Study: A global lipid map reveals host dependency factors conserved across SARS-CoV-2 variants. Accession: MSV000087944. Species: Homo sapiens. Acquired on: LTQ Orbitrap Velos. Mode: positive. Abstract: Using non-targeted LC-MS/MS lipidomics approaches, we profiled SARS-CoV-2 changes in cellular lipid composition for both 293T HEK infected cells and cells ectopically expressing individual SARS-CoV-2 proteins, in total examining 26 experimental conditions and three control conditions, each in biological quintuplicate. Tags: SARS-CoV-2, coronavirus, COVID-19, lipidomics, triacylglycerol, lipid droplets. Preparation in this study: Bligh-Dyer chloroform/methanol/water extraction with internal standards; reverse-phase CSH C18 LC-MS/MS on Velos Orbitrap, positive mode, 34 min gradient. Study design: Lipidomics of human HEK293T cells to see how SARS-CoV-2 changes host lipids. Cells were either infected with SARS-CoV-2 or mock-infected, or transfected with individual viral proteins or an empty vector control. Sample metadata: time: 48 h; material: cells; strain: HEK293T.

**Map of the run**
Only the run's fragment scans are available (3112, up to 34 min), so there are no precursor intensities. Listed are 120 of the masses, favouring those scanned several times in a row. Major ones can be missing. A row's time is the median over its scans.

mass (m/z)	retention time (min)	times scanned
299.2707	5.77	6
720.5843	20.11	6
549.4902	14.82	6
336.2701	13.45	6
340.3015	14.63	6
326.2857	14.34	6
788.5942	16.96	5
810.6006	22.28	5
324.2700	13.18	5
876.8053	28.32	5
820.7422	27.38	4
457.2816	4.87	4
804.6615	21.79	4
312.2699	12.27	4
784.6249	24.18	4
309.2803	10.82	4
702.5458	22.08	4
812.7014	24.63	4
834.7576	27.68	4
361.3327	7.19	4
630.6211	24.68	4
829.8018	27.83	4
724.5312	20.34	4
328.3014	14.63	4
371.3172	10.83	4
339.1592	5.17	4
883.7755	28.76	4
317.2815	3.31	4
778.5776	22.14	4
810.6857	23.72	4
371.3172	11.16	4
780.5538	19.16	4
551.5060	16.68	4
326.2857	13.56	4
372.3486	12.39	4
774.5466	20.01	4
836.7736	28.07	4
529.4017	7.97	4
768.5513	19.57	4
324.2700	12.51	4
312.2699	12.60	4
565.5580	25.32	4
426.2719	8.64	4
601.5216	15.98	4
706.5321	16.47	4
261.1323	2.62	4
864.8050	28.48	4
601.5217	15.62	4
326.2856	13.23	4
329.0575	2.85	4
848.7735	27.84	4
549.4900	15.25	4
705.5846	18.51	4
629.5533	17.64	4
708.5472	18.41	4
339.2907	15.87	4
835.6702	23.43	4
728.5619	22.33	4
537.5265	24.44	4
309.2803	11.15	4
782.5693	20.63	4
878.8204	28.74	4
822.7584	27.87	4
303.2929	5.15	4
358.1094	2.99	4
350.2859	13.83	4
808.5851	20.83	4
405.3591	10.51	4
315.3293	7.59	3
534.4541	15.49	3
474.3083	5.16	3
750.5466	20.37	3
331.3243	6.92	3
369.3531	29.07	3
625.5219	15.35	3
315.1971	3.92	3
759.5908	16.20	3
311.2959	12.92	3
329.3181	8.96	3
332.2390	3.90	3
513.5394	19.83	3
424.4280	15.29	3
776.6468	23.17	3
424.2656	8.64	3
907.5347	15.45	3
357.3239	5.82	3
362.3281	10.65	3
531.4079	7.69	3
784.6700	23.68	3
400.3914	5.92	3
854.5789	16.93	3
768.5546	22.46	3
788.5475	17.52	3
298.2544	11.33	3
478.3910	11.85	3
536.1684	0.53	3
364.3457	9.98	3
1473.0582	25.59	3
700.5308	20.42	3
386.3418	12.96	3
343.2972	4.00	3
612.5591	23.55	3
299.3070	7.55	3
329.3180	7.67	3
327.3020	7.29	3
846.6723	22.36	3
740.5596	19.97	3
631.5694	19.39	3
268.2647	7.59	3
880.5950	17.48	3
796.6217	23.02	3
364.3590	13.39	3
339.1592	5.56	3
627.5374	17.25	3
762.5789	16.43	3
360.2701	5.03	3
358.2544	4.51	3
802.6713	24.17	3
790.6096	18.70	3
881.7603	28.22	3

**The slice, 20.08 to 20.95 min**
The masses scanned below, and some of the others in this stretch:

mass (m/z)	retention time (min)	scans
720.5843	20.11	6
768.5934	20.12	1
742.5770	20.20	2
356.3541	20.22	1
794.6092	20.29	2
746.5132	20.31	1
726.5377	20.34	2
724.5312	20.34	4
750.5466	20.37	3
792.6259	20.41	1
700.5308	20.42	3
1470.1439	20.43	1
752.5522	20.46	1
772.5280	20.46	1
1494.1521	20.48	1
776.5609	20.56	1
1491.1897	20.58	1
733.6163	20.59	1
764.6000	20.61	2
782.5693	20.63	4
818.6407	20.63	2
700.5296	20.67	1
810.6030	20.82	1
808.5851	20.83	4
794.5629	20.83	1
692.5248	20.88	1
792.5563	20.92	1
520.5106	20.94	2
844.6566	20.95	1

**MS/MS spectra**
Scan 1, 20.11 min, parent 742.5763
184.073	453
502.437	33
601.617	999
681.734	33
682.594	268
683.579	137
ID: C42H81NO7P+; most likely C42H80NO7P as [M+H]+. No structure assigned. This scan alone may not settle the call.
Annotated peaks: 683.579 C41H80O5P+; 184.073 C5H15NO4P+

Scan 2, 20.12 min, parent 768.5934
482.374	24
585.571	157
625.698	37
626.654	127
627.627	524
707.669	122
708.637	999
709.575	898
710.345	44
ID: Ion formula probably C44H83NO7P+.

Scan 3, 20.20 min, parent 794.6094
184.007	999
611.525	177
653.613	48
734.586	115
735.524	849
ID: Ion formula probably C46H85NO7P+. This scan alone may not settle the call.

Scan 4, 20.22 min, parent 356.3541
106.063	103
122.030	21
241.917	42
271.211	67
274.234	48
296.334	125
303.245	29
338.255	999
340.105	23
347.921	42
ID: Ion formula C22H46NO2+; adduct and structure open. Much of the strong signal is not assigned to this ion.

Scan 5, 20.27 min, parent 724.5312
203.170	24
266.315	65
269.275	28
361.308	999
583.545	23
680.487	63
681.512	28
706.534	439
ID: Ion formula C41H75NO7P+; adduct and structure open. This scan alone may not settle the call.

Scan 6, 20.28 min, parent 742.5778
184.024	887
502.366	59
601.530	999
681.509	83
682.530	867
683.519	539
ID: Ion formula probably C42H81NO7P+. This scan alone may not settle the call.

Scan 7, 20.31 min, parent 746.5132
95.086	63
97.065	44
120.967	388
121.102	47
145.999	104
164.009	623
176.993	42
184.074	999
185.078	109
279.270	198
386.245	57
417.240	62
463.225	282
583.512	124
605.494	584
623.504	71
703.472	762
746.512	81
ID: Ion formula probably C41H74NNaO7P+. Class: Glycerophospholipids. This scan alone may not settle the call.
Annotated peaks: 746.512 C41H74NNaO7P+ (precursor); 703.472 C39H69NaO7P+; 583.512 C39H67O3+; 463.225 C23H37NaO6P+; 386.245 C18H38NNaO4P+; 279.270 C19H35O+; 176.993 C3H7NaO5P+; 164.009 C2H8NNaO4P+; 145.999 C2H6NNaO3P+; 121.102 C9H13+; 97.065 C6H9O+; 95.086 C7H11+

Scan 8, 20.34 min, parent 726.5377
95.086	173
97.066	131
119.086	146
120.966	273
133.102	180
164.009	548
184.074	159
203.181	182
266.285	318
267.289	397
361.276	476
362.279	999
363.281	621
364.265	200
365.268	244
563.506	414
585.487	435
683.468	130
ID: By mass alone: 133.102 C10H13+, 119.086 C9H11+, 97.066 C6H9O+, 95.086 C7H11+. Formula: undetermined. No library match.

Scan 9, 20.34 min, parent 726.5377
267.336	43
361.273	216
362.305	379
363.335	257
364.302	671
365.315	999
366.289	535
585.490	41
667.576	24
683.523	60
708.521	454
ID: Ion formula probably C41H75NO7P+. What was isolated is the M+2 isotope of that ion.

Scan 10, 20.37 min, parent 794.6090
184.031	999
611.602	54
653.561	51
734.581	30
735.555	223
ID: Ion formula probably C46H85NO7P+. This scan alone may not settle the call.

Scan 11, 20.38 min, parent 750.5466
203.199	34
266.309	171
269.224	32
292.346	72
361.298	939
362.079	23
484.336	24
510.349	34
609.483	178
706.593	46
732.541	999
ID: Ion formula C43H77NO7P+; adduct and structure open. This scan alone may not settle the call.

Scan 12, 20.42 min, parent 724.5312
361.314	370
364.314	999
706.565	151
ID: Ion formula C41H75NO7P+; adduct and structure open. This scan alone may not settle the call.

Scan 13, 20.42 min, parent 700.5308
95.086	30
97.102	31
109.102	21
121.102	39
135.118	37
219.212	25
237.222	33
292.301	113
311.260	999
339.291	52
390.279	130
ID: Likely the lipid PE O-34:3 (C39H74NO7P, [M+H]+).
Annotated peaks: 390.279 C20H41NO4P+; 339.291 C21H39O3+; 311.260 C19H35O3+; 292.301 C20H38N+

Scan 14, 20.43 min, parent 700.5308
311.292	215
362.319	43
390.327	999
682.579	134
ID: Ion formula C39H75NO7P+; adduct and structure open. This scan alone may not settle the call.

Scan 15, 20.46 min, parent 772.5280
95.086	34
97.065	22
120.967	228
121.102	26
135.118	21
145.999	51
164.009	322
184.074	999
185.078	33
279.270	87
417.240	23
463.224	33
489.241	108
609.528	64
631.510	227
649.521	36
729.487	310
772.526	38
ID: Ion formula probably C43H76NNaO7P+. Class: Glycerophospholipids.
Annotated peaks: 772.526 C43H76NNaO7P+ (precursor); 729.487 C41H71NaO7P+; 609.528 C41H69O3+; 489.241 C25H39NaO6P+; 279.270 C19H35O+; 164.009 C2H8NNaO4P+; 145.999 C2H6NNaO3P+

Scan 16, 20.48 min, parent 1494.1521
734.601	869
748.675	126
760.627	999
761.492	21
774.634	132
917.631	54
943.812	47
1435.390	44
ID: Ion formula probably C80H164N2NaO16P2+. Another ion of the same compound would help confirm this. Much of the strong signal is not assigned to this ion.

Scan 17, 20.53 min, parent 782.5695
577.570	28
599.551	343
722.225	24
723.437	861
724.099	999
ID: Ion formula probably C42H82NNaO8P+. Much of the strong signal is not assigned to this ion.

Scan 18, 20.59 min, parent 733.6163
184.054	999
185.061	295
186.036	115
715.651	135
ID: Ion formula probably C41H84N2O6P+. What was isolated is the M+2 isotope of that ion.

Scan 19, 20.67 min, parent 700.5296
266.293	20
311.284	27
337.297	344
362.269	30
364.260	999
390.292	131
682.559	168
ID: Ion formula probably C39H75NO7P+. This scan alone may not settle the call.

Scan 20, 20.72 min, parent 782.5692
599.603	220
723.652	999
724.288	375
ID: Ion formula C42H82NNaO8P+; adduct and structure open. This scan alone may not settle the call. Much of the strong signal is not assigned to this ion.

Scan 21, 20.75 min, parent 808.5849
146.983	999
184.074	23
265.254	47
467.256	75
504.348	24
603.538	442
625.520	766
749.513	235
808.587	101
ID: Ion formula C44H84NNaO8P+; adduct and structure open. Class: Glycerophospholipids.
Annotated peaks: 808.587 C44H84NNaO8P+ (precursor); 749.513 C41H75NaO8P+; 603.538 C39H71O4+; 467.256 C23H41NaO6P+; 265.254 C18H33O+; 146.983 C2H5NaO4P+

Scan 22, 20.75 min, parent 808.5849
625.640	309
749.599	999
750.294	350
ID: Ion formula C44H84NNaO8P+; adduct and structure open. This scan alone may not settle the call.

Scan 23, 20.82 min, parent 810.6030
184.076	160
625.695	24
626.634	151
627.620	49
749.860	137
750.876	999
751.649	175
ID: Ion formula probably C46H85NO8P+. Much of the strong signal is not assigned to this ion.

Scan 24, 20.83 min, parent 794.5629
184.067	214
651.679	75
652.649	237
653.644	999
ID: Ion formula probably C45H79NO8P+. What was isolated is the M+2 isotope of that ion.

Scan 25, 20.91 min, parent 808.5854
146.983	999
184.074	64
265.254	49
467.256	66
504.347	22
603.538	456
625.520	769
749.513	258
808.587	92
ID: A weak lead: PC 36:2, C44H84NO8P, [M+Na]+. This scan alone may not settle the call.
Annotated peaks: 808.587 C44H84NNaO8P+ (precursor); 749.513 C41H75NaO8P+; 603.538 C39H71O4+; 467.256 C23H41NaO6P+; 265.254 C18H33O+; 146.983 C2H5NaO4P+

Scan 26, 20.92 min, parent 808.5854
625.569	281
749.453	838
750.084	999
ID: Ion formula probably C44H84NNaO8P+. This scan alone may not settle the call. Much of the strong signal is not assigned to this ion.

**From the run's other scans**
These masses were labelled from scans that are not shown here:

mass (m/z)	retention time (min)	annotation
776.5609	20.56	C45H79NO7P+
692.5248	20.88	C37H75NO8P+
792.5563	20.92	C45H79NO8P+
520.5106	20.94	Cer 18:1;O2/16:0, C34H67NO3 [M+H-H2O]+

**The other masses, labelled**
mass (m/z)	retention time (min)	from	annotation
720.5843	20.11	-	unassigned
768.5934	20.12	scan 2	tentatively C44H83NO7P+
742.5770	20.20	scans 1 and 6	probably C42H80NO7P [M+H]+
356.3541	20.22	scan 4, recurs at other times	probably C22H46NO2+ (the spectrum may be mixed) (perhaps background, or a peak's tail)
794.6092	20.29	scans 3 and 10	tentatively C46H85NO7P+
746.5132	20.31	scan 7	tentatively C41H74NNaO7P+
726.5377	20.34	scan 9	perhaps an isotope peak of C41H75NO7P+
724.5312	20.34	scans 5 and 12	probably C41H75NO7P+
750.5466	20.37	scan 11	probably C43H77NO7P+
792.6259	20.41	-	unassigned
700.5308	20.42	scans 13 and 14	likely PE O-34:3, C39H74NO7P [M+H]+
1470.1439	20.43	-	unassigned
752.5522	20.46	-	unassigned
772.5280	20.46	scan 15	tentatively C43H76NNaO7P+
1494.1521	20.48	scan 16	tentatively C80H164N2NaO16P2+ (the spectrum may be mixed)
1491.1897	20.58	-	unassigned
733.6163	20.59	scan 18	perhaps an isotope peak of C41H84N2O6P+
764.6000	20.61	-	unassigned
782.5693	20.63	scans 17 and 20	tentatively C42H82NNaO8P+ (the spectrum may be mixed)
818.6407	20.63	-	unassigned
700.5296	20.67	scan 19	tentatively C39H75NO7P+
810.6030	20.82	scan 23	tentatively C46H85NO8P+ (the spectrum may be mixed)
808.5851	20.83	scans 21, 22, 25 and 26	tentatively PC 36:2, C44H84NO8P [M+Na]+
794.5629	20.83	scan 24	perhaps an isotope peak of C45H79NO8P+
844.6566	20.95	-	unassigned